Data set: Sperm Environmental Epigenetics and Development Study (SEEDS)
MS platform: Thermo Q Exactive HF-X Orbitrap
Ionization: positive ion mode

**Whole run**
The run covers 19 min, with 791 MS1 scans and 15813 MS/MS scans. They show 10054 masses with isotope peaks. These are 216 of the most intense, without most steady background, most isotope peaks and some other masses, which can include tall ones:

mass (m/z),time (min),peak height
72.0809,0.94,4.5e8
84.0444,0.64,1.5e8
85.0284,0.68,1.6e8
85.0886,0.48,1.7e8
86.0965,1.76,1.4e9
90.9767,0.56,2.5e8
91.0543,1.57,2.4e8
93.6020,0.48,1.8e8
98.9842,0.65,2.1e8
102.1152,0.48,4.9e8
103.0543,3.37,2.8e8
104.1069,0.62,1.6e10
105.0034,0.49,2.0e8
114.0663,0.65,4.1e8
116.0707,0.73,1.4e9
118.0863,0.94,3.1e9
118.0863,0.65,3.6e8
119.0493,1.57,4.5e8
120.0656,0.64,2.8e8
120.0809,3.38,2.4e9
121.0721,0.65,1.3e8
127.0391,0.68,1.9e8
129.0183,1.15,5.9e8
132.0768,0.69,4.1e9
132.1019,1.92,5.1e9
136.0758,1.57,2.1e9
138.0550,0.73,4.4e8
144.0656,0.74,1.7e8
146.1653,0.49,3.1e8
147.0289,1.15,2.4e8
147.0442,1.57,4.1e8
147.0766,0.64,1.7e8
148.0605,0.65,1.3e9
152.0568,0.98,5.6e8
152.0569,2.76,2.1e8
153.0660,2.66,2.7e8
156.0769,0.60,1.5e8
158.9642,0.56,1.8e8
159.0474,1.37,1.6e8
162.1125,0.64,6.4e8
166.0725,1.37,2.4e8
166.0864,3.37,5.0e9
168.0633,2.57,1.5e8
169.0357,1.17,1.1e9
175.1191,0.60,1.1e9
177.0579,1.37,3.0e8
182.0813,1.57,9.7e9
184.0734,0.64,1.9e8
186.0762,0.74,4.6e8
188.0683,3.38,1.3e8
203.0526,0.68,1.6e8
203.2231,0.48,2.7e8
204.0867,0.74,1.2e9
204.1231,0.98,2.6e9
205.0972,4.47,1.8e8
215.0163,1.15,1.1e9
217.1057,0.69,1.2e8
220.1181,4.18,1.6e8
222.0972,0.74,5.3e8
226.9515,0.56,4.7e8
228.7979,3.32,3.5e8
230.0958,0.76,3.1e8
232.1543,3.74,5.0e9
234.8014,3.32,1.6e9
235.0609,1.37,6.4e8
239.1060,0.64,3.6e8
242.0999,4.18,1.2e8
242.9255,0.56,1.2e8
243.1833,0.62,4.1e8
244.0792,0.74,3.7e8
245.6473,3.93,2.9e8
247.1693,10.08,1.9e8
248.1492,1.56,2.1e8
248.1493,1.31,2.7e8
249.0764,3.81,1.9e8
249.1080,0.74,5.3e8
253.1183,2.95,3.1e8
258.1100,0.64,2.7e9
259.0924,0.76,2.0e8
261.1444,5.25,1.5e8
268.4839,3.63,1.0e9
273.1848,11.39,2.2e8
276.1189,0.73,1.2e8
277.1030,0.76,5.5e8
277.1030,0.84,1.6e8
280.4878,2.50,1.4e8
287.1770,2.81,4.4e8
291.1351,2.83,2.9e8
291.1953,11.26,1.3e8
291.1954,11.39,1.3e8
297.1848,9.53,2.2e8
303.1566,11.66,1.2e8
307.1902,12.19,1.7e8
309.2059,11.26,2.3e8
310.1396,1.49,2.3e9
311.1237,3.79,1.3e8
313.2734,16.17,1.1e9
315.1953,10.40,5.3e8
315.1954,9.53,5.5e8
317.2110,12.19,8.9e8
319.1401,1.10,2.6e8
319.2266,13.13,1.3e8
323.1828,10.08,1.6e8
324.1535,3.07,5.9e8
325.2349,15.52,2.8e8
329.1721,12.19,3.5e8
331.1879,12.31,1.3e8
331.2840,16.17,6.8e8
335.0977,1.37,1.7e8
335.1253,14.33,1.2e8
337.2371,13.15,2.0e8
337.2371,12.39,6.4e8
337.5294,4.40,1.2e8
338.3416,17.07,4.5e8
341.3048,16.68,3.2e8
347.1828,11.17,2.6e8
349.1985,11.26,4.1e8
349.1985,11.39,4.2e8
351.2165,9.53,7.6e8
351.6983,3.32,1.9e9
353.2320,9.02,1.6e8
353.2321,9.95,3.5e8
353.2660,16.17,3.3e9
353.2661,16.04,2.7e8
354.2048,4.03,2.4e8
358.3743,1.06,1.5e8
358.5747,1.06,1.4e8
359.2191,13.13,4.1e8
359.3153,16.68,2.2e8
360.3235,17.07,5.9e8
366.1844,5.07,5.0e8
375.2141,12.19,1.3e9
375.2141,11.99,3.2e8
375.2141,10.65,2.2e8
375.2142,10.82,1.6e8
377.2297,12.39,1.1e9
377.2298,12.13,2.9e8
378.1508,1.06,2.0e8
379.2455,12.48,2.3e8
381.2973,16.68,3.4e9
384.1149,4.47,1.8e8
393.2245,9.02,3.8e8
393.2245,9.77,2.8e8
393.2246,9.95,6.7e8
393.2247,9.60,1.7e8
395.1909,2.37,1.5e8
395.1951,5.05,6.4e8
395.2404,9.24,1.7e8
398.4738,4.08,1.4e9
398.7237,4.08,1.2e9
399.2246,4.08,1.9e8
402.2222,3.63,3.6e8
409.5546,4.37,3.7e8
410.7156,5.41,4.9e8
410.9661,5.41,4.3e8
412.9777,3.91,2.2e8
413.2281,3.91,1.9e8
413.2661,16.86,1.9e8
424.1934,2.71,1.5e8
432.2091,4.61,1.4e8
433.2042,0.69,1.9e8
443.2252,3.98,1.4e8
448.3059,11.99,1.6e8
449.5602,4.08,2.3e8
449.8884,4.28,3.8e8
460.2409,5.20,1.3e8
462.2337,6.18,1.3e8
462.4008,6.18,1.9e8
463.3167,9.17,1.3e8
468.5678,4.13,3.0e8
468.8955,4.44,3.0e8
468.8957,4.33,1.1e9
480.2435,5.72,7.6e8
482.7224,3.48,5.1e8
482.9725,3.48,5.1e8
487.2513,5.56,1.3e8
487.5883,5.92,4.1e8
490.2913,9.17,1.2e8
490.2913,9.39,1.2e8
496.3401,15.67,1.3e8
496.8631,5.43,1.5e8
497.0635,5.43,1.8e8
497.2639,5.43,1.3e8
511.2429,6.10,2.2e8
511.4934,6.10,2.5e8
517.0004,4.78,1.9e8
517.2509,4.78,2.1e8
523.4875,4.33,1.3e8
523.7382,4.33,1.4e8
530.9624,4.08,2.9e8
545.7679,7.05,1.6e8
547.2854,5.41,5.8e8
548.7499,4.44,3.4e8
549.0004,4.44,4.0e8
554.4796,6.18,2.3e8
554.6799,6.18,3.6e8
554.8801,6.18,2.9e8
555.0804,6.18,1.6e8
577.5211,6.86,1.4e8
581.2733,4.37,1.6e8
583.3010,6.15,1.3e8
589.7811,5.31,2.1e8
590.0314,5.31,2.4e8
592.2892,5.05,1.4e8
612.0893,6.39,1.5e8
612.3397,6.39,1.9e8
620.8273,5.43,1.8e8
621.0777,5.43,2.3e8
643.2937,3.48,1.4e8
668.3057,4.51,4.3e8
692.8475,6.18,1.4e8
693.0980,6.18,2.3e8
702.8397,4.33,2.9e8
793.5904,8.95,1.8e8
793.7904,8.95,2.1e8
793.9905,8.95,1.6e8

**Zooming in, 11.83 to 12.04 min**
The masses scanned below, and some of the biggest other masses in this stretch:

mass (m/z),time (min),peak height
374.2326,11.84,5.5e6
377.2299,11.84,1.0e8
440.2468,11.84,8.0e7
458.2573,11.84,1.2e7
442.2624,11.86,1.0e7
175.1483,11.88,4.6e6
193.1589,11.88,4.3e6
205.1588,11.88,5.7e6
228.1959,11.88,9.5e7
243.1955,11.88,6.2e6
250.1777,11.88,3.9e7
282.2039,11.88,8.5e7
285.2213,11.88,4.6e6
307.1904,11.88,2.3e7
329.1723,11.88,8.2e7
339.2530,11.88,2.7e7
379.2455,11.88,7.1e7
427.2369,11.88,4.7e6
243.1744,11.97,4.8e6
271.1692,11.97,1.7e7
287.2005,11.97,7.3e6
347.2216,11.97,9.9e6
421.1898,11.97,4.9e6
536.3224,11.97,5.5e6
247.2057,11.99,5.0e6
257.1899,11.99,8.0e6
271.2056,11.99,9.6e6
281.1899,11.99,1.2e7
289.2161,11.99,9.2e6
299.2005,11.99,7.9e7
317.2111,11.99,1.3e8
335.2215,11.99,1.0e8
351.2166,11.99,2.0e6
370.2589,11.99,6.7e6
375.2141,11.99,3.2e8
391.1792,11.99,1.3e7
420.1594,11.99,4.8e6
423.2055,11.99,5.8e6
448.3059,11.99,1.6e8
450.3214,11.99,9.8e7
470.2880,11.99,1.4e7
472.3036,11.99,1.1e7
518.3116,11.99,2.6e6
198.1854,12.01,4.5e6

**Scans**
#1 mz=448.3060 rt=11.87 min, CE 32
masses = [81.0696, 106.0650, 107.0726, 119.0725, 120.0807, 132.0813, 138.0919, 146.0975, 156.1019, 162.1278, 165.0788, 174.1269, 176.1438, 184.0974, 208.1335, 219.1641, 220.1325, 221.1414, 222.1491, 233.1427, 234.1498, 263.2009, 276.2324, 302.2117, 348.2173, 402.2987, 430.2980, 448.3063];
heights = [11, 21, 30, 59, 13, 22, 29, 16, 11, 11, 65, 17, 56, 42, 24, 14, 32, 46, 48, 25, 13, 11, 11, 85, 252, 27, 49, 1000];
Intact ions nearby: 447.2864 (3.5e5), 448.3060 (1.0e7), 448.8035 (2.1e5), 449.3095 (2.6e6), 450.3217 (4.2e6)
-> Composition C26H42NO5+; not identified further.
Assigned peaks:
m/z 448.3063 C26H42NO5+ (precursor)
m/z 348.2173 C20H30NO4+
m/z 302.2117 C19H28NO2+
m/z 276.2324 C18H30NO+
m/z 263.2009 C17H27O2+
m/z 234.1498 C14H20NO2+
m/z 222.1491 C13H20NO2+
m/z 221.1414 C13H19NO2+•
m/z 220.1325 C13H18NO2+
m/z 208.1335 C12H18NO2+
m/z 184.0974 C9H14NO3+
m/z 176.1438 C12H18N+
m/z 165.0788 C9H11NO2+•
m/z 162.1278 C11H16N+
m/z 156.1019 C8H14NO2+
m/z 146.0975 C10H12N+
m/z 138.0919 C8H12NO+
m/z 132.0813 C9H10N+
m/z 120.0807 C8H10N+
m/z 119.0725 C8H9N+•
m/z 107.0726 C7H9N+•
m/z 106.0650 C7H8N+
m/z 81.0696 C6H9+

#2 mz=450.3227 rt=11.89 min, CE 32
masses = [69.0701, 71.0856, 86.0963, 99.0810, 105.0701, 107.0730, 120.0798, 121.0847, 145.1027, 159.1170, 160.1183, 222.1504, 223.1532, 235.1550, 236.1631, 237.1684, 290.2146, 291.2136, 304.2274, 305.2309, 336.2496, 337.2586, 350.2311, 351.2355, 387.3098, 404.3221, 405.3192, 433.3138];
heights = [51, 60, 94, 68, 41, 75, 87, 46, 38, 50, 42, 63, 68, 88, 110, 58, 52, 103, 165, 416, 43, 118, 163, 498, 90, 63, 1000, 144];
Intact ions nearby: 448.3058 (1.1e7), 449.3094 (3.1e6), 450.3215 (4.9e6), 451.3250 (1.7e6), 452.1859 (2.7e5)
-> Composition C26H44NO5+; not identified further. A better scan would help confirm this. Some main peaks are unassigned, so the spectrum may be mixed.

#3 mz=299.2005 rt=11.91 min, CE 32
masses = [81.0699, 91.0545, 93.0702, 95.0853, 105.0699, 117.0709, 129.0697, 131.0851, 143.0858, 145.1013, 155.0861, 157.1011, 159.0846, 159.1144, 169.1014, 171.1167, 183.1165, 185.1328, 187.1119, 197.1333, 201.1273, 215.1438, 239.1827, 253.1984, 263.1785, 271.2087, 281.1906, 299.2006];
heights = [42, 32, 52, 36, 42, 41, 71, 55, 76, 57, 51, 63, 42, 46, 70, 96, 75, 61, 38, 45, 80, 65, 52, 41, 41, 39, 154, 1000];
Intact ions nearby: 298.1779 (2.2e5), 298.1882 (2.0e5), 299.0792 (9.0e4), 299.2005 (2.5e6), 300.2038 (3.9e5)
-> Composition C20H27O2+; not identified further.
Assigned peaks:
m/z 299.2006 C20H27O2+ (precursor)
m/z 281.1906 C20H25O+ (H2O lost)
m/z 215.1438 C15H19O+ (C5H8O lost)
m/z 201.1273 C14H17O+ (C6H10O lost)
m/z 197.1333 C15H17+
m/z 187.1119 C13H15O+
m/z 185.1328 C14H17+
m/z 183.1165 C14H15+
m/z 171.1167 C13H15+
m/z 169.1014 C13H13+
m/z 157.1011 C12H13+
m/z 155.0861 C12H11+
m/z 145.1013 C11H13+
m/z 143.0858 C11H11+
m/z 131.0851 C10H11+
m/z 129.0697 C10H9+
m/z 117.0709 C9H9+
m/z 105.0699 C8H9+
m/z 95.0853 C7H11+
m/z 93.0702 C7H9+
m/z 91.0545 C7H7+
m/z 81.0699 C6H9+

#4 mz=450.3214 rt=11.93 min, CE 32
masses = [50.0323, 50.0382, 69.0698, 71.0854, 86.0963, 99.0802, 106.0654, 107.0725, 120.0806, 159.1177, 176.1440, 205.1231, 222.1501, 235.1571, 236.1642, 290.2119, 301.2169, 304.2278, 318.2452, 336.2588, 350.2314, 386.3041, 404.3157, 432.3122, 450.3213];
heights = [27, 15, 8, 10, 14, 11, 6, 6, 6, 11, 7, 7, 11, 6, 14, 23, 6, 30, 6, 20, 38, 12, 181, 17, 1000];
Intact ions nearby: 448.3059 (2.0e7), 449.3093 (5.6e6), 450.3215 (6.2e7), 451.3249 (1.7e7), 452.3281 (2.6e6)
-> Composition C26H44NO5+; not identified further.
Assigned peaks:
m/z 450.3213 C26H44NO5+ (precursor)
m/z 432.3122 C26H42NO4+ (H2O lost)
m/z 404.3157 C25H42NO3+ (CH2O2 lost)
m/z 304.2278 C19H30NO2+
m/z 290.2119 C18H28NO2+
m/z 236.1642 C14H22NO2+
m/z 159.1177 C12H15+
m/z 99.0802 C6H11O+
m/z 86.0963 C5H12N+
m/z 71.0854 C5H11+
m/z 69.0698 C5H9+

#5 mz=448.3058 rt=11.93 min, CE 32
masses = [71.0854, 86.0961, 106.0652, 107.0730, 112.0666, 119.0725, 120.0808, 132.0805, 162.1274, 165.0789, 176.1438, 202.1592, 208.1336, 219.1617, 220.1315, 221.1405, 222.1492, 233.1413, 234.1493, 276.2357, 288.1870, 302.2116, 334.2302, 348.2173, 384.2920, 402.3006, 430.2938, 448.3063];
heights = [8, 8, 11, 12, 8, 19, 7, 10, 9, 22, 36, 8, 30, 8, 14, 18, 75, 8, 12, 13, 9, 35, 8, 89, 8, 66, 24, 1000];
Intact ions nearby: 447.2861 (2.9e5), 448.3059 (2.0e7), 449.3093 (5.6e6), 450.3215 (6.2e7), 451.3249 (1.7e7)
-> Composition C26H42NO5+; not identified further.
Assigned peaks:
m/z 448.3063 C26H42NO5+ (precursor)
m/z 402.3006 C25H40NO3+ (CH2O2 lost)
m/z 348.2173 C20H30NO4+
m/z 302.2116 C19H28NO2+
m/z 234.1493 C14H20NO2+
m/z 222.1492 C13H20NO2+
m/z 208.1336 C12H18NO2+
m/z 202.1592 C14H20N+
m/z 176.1438 C12H18N+
m/z 165.0789 C9H11NO2+•
m/z 162.1274 C11H16N+
m/z 132.0805 C9H10N+
m/z 120.0808 C8H10N+
m/z 119.0725 C8H9N+•
m/z 107.0730 C7H9N+•
m/z 106.0652 C7H8N+
m/z 86.0961 C5H12N+
m/z 71.0854 C5H11+

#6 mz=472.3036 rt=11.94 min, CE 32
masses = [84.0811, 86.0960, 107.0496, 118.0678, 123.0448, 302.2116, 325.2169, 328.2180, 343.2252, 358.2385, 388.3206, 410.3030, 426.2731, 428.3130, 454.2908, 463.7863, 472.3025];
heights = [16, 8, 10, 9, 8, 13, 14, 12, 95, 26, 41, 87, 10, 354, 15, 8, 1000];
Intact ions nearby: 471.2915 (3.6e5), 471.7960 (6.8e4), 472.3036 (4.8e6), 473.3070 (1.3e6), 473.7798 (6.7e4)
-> C26H43NNaO5+; most likely C26H43NO5 as [M+Na]+. No structure assigned.
Assigned peaks:
m/z 472.3025 C26H43NNaO5+ (precursor)
m/z 428.3130 C25H43NNaO3+ (CO2 lost)
m/z 410.3030 C25H41NNaO2+ (CH2O3 lost)
m/z 388.3206 C25H42NO2+ (CHNaO3 lost)
m/z 358.2385 C22H32NO3+
m/z 343.2252 C20H32NaO3+
m/z 84.0811 C5H10N+

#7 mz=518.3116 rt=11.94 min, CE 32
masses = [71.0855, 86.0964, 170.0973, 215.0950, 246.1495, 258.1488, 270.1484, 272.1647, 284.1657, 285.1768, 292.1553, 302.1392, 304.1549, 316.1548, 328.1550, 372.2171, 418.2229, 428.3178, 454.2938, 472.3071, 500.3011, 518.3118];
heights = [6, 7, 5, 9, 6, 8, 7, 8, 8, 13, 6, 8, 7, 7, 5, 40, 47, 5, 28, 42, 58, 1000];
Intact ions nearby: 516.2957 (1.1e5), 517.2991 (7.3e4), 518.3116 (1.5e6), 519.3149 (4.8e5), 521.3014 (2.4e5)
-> Best ion formula, uncertain: C29H44NO7+.
Assigned peaks:
m/z 518.3118 C29H44NO7+ (precursor)
m/z 500.3011 C29H42NO6+ (H2O lost)
m/z 472.3071 C28H42NO5+ (CH2O2 lost)
m/z 454.2938 C25H42O7+•
m/z 428.3178 C27H42NO3+ (C2H2O4 lost)
m/z 418.2229 C23H32NO6+
m/z 372.2171 C22H30NO4+
m/z 328.1550 C19H22NO4+
m/z 316.1548 C18H22NO4+
m/z 304.1549 C17H22NO4+
m/z 302.1392 C17H20NO4+
m/z 292.1553 C16H22NO4+
m/z 284.1657 C18H22NO2+
m/z 272.1647 C17H22NO2+
m/z 270.1484 C17H20NO2+
m/z 258.1488 C16H20NO2+
m/z 246.1495 C15H20NO2+
m/z 215.0950 C13H13NO2+•
m/z 170.0973 C12H12N+
m/z 86.0964 C5H12N+
m/z 71.0855 C5H11+

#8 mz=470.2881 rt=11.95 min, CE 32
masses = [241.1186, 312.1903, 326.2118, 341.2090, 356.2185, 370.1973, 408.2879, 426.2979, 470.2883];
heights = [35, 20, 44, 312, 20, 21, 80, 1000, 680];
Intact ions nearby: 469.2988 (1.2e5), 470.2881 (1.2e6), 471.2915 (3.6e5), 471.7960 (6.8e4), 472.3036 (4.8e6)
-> Composition C26H41NNaO5+; not identified further. This ion alone may not settle the call.
Assigned peaks:
m/z 470.2883 C26H41NNaO5+ (precursor)
m/z 426.2979 C25H41NNaO3+ (CO2 lost)
m/z 408.2879 C25H39NNaO2+ (CH2O3 lost)
m/z 341.2090 C20H30NaO3+
m/z 326.2118 C21H28NO2+

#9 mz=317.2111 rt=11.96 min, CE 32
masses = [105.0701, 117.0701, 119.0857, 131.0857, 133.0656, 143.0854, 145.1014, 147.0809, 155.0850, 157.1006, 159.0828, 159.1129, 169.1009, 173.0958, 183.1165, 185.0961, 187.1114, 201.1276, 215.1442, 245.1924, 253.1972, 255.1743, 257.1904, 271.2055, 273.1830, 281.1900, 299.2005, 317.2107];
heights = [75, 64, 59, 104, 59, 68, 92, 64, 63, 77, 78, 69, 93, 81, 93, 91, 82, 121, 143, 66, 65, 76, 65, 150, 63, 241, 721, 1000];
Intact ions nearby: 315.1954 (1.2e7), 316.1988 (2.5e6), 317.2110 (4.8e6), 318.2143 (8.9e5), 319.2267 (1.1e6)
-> Composition C20H29O3+; not identified further.
Assigned peaks:
m/z 317.2107 C20H29O3+ (precursor)
m/z 299.2005 C20H27O2+ (H2O lost)
m/z 281.1900 C20H25O+ (2 H2O lost)
m/z 271.2055 C19H27O+ (CH2O2 lost)
m/z 257.1904 C18H25O+ (C2H4O2 lost)
m/z 255.1743 C18H23O+ (C2H6O2 lost)
m/z 215.1442 C15H19O+
m/z 201.1276 C14H17O+
m/z 187.1114 C13H15O+
m/z 185.0961 C13H13O+
m/z 183.1165 C14H15+
m/z 173.0958 C12H13O+
m/z 169.1009 C13H13+
m/z 157.1006 C12H13+
m/z 155.0850 C12H11+
m/z 147.0809 C10H11O+
m/z 145.1014 C11H13+
m/z 143.0854 C11H11+
m/z 133.0656 C9H9O+
m/z 131.0857 C10H11+
m/z 119.0857 C9H11+
m/z 117.0701 C9H9+
m/z 105.0701 C8H9+

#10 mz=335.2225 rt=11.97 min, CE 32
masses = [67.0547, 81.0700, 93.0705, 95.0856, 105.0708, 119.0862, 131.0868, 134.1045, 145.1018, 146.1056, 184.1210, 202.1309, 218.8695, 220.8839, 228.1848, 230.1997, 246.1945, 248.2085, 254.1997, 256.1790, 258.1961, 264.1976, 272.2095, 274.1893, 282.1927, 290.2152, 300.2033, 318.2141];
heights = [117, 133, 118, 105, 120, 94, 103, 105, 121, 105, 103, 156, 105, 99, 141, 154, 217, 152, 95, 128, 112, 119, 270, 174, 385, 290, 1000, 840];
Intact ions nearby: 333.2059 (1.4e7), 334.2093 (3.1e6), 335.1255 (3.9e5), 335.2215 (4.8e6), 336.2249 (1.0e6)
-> By mass alone: 145.1018 C11H13+, 119.0862 C9H11+, 95.0856 C7H11+, 93.0705 C7H9+, 81.0700 C6H9+, 67.0547 C5H7+.

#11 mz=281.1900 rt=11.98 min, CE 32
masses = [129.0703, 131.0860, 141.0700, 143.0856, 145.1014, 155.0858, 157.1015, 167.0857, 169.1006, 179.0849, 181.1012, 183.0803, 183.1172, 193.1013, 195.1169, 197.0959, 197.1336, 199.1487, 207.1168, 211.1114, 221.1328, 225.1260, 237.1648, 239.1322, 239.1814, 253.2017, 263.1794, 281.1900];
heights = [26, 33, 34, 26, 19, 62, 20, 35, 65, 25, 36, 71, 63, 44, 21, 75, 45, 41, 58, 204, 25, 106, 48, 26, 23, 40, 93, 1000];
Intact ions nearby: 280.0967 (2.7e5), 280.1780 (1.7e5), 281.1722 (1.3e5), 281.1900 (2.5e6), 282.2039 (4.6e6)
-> [M+H-2H2O]+ of C20H28O3; a weak lead is 15-deoxy-PGJ2, CCCCCC=CC=C1C(=O)C=CC1CC=CCCCC(=O)O or something close to it.
Possible structures for C20H28O3 [M+H-2H2O]+ (probability):
15-deoxy-PGJ2, CCCCCC=CC=C1C(=O)C=CC1CC=CCCCC(=O)O: 21%
not listed: 79%
Assigned peaks:
m/z 281.1900 C20H25O+ (precursor)
m/z 263.1794 C20H23+ (H2O lost)
m/z 237.1648 C18H21+ (C2H4O lost)
m/z 221.1328 C17H17+ (C3H8O lost)
m/z 211.1114 C15H15O+ (C5H10 lost)
m/z 207.1168 C16H15+ (C4H10O lost)
m/z 199.1487 C15H19+ (C5H6O lost)
m/z 197.1336 C15H17+ (C5H8O lost)
m/z 197.0959 C14H13O+ (C6H12 lost)
m/z 195.1169 C15H15+ (C5H10O lost)
m/z 193.1013 C15H13+ (C5H12O lost)
m/z 183.1172 C14H15+ (C6H10O lost)
m/z 183.0803 C13H11O+ (C7H14 lost)
m/z 181.1012 C14H13+
m/z 179.0849 C14H11+
m/z 169.1006 C13H13+
m/z 167.0857 C13H11+
m/z 157.1015 C12H13+
m/z 155.0858 C12H11+
m/z 145.1014 C11H13+
m/z 143.0856 C11H11+
m/z 141.0700 C11H9+
m/z 131.0860 C10H11+
m/z 129.0703 C10H9+

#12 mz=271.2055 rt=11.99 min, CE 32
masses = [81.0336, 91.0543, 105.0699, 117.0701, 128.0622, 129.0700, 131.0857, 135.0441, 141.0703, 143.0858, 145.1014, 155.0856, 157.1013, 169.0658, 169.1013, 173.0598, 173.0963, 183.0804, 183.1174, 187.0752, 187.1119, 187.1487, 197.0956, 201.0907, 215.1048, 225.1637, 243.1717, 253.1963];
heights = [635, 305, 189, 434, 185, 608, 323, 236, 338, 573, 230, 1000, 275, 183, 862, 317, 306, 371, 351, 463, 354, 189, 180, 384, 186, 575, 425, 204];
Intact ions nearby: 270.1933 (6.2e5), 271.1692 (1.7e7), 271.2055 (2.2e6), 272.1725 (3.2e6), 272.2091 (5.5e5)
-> Losses from the precursor: C2H6O to 225.1637. Tentative formulas, best first: C19H27O+ 0.92. Assuming C19H27O+: peaks explained: 253.1963 C19H25+, 225.1637 C17H21+, 187.1487 C14H19+, 187.1119 C13H15O+, 183.1174 C14H15+, 173.0963 C12H13O+, 169.1013 C13H13+, 157.1013 C12H13+, 155.0856 C12H11+, 145.1014 C11H13+, 143.0858 C11H11+, 141.0703 C11H9+, 131.0857 C10H11+, 129.0700 C10H9+, 117.0701 C9H9+, 105.0699 C8H9+, 91.0543 C7H7+, 81.0336 C5H5O+. The spectrum may be mixed.

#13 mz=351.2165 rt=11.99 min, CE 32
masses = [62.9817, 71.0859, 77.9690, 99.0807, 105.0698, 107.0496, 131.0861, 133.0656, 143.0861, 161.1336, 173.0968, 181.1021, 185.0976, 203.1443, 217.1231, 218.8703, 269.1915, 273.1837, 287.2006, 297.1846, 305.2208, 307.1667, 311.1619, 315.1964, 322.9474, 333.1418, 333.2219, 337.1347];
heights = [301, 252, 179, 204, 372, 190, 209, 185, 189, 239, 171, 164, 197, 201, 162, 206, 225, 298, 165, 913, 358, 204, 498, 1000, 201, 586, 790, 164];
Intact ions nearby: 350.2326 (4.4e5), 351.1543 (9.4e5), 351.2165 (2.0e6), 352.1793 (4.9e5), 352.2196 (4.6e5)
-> Composition C20H31O5+; not identified further.

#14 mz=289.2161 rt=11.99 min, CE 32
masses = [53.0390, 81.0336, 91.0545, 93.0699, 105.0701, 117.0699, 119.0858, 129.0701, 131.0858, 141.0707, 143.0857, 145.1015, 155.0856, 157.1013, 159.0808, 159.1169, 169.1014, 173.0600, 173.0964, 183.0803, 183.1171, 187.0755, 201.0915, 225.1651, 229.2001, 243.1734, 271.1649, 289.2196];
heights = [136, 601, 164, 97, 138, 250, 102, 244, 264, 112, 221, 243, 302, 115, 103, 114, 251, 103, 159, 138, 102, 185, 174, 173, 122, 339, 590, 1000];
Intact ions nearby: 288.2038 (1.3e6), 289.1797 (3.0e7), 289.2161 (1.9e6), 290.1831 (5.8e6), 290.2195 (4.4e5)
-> Losses from the precursor: C2H6O to 243.1734. By mass alone: 159.1169 C12H15+, 157.1013 C12H13+, 145.1015 C11H13+, 143.0857 C11H11+, 131.0858 C10H11+, 129.0701 C10H9+, 119.0858 C9H11+, 117.0699 C9H9+, 105.0701 C8H9+, 93.0699 C7H9+, 91.0545 C7H7+, 81.0336 C5H5O+, 53.0390 C4H5+. The spectrum may be mixed.

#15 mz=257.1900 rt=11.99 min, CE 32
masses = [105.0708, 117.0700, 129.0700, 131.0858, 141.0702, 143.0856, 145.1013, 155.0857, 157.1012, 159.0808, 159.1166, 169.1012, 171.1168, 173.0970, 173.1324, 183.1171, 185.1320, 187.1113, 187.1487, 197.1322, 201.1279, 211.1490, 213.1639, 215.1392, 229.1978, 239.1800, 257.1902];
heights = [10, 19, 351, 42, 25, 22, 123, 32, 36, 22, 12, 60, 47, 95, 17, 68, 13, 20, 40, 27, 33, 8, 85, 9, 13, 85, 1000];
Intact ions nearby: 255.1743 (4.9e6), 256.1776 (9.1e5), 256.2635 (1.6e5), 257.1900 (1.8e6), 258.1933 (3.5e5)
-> Composition C18H25O+; not identified further.
Assigned peaks:
m/z 257.1902 C18H25O+ (precursor)
m/z 239.1800 C18H23+ (H2O lost)
m/z 213.1639 C16H21+ (C2H4O lost)
m/z 201.1279 C14H17O+ (C4H8 lost)
m/z 197.1322 C15H17+ (C3H8O lost)
m/z 187.1487 C14H19+ (C4H6O lost)
m/z 187.1113 C13H15O+ (C5H10 lost)
m/z 183.1171 C14H15+ (C4H10O lost)
m/z 173.1324 C13H17+ (C5H8O lost)
m/z 173.0970 C12H13O+ (C6H12 lost)
m/z 171.1168 C13H15+ (C5H10O lost)
m/z 169.1012 C13H13+ (C5H12O lost)
m/z 159.0808 C11H11O+ (C7H14 lost)
m/z 157.1012 C12H13+
m/z 155.0857 C12H11+
m/z 145.1013 C11H13+
m/z 143.0856 C11H11+
m/z 141.0702 C11H9+
m/z 131.0858 C10H11+
m/z 129.0700 C10H9+
m/z 117.0700 C9H9+

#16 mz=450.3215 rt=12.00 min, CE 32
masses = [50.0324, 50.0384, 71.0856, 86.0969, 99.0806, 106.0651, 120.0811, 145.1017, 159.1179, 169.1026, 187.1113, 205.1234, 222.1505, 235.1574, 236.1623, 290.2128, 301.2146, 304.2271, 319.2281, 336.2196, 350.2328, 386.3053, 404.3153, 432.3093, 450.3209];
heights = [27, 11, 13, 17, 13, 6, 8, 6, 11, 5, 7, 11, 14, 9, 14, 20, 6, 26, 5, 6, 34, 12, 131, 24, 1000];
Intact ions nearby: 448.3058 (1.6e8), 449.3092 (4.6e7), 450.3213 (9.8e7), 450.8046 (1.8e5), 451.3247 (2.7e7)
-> Comes out with scan 6, and the two masses fit one molecule, C26H43NO5, as [M+Na]+ there and [M+H]+ here. The ion is then C26H44NO5+.
Assigned peaks:
m/z 450.3209 C26H44NO5+ (precursor)
m/z 404.3153 C25H42NO3+ (CH2O2 lost)
m/z 386.3053 C25H40NO2+ (CH2O2 + H2O lost)
m/z 350.2328 C20H32NO4+
m/z 319.2281 C20H31O3+
m/z 304.2271 C19H30NO2+
m/z 290.2128 C18H28NO2+
m/z 205.1234 C13H17O2+
m/z 187.1113 C13H15O+
m/z 159.1179 C12H15+
m/z 145.1017 C11H13+
m/z 120.0811 C8H10N+
m/z 106.0651 C7H8N+
m/z 99.0806 C6H11O+
m/z 86.0969 C5H12N+
m/z 71.0856 C5H11+

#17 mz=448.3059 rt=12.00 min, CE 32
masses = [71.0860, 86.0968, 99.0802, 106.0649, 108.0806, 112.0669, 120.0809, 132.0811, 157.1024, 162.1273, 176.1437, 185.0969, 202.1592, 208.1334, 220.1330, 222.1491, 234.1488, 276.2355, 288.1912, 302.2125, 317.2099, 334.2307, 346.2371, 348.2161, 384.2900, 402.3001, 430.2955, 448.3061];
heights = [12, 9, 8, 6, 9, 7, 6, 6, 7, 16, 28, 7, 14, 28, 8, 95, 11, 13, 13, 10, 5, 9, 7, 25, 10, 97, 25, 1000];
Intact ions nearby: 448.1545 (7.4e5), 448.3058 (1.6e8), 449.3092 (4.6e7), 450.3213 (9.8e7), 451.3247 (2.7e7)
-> Composition C26H42NO5+; not identified further.
Assigned peaks:
m/z 448.3061 C26H42NO5+ (precursor)
m/z 430.2955 C26H40NO4+ (H2O lost)
m/z 402.3001 C25H40NO3+ (CH2O2 lost)
m/z 384.2900 C25H38NO2+ (CH2O2 + H2O lost)
m/z 348.2161 C20H30NO4+
m/z 346.2371 C21H32NO3+
m/z 302.2125 C19H28NO2+
m/z 234.1488 C14H20NO2+
m/z 222.1491 C13H20NO2+
m/z 220.1330 C13H18NO2+
m/z 208.1334 C12H18NO2+
m/z 202.1592 C14H20N+
m/z 185.0969 C13H13O+
m/z 176.1437 C12H18N+
m/z 162.1273 C11H16N+
m/z 132.0811 C9H10N+
m/z 120.0809 C8H10N+
m/z 108.0806 C7H10N+
m/z 106.0649 C7H8N+
m/z 99.0802 C6H11O+
m/z 86.0968 C5H12N+
m/z 71.0860 C5H11+

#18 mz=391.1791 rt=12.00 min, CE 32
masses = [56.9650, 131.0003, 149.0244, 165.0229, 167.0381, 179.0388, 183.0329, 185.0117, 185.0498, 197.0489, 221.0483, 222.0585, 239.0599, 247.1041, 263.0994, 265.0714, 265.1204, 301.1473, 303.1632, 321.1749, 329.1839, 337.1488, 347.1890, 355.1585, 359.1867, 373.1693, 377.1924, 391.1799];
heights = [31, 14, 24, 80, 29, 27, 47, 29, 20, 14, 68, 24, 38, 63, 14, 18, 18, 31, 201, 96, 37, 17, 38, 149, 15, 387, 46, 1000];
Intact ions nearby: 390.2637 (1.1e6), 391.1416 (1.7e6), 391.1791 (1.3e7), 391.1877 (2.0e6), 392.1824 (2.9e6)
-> Reads as metal adduct ion.

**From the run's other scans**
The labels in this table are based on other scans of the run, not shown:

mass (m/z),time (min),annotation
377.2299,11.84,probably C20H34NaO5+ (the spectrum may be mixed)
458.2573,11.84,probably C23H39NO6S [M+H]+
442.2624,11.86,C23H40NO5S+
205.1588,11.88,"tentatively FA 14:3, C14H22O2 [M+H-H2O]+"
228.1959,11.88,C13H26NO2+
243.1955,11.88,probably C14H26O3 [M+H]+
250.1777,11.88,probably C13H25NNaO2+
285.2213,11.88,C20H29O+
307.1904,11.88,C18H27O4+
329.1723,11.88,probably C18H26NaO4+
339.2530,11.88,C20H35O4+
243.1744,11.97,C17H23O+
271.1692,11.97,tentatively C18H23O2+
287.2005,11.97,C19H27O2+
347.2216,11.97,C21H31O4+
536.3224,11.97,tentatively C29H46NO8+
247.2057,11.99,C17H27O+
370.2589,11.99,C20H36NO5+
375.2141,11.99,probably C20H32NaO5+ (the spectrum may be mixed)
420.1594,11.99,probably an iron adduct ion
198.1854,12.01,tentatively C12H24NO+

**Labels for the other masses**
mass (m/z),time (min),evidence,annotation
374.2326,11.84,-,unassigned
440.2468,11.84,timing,probably [M+H-H2O]+ of the molecule that gives 458.2573 (C23H39NO6S)
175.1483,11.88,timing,probably [M+H-2H2O]+ of the molecule that gives 228.1959 (C13H22O2)
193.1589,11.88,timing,probably [M+H-H2O]+ of the molecule that gives 228.1959 (C13H22O2)
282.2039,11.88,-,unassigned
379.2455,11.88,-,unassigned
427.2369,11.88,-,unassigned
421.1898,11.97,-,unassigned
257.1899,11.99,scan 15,C18H25O+
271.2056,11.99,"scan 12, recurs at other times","unassigned (perhaps background, or a peak's tail)"
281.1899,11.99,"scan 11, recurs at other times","tentatively 15-deoxy-PGJ2 or an isomer, C20H28O3 [M+H-2H2O]+ (perhaps background, or a peak's tail)"
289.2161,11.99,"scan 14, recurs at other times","unassigned (perhaps background, or a peak's tail)"
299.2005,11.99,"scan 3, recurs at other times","C20H27O2+ (perhaps background, or a peak's tail)"
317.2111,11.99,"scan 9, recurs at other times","C20H29O3+ (perhaps background, or a peak's tail)"
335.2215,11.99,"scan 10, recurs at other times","unassigned (perhaps background, or a peak's tail)"
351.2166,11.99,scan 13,probably C20H31O5+
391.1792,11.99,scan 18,probably a metal adduct ion
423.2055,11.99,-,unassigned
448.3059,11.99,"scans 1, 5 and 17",C26H42NO5+
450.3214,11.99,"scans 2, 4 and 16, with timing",probably [M+H]+ of the molecule that gives 472.3036 (C26H43NO5)
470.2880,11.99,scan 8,probably C26H41NNaO5+
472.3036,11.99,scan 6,probably C26H43NO5 [M+Na]+
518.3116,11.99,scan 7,tentatively C29H44NO7+

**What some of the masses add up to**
- At 11.84 min, 2 masses probably come from one molecule, C23H39NO6S: 458.2573 [M+H]+ and 440.2468 [M+H-H2O]+.
- At 11.88 min, 3 masses probably come from one molecule, C13H22O2: 228.1959 [M+NH4]+, 193.1589 [M+H-H2O]+ and 175.1483 [M+H-2H2O]+.
- At 11.99 min, 2 masses probably come from one molecule, C26H43NO5: 472.3036 [M+Na]+ and 450.3214 [M+H]+.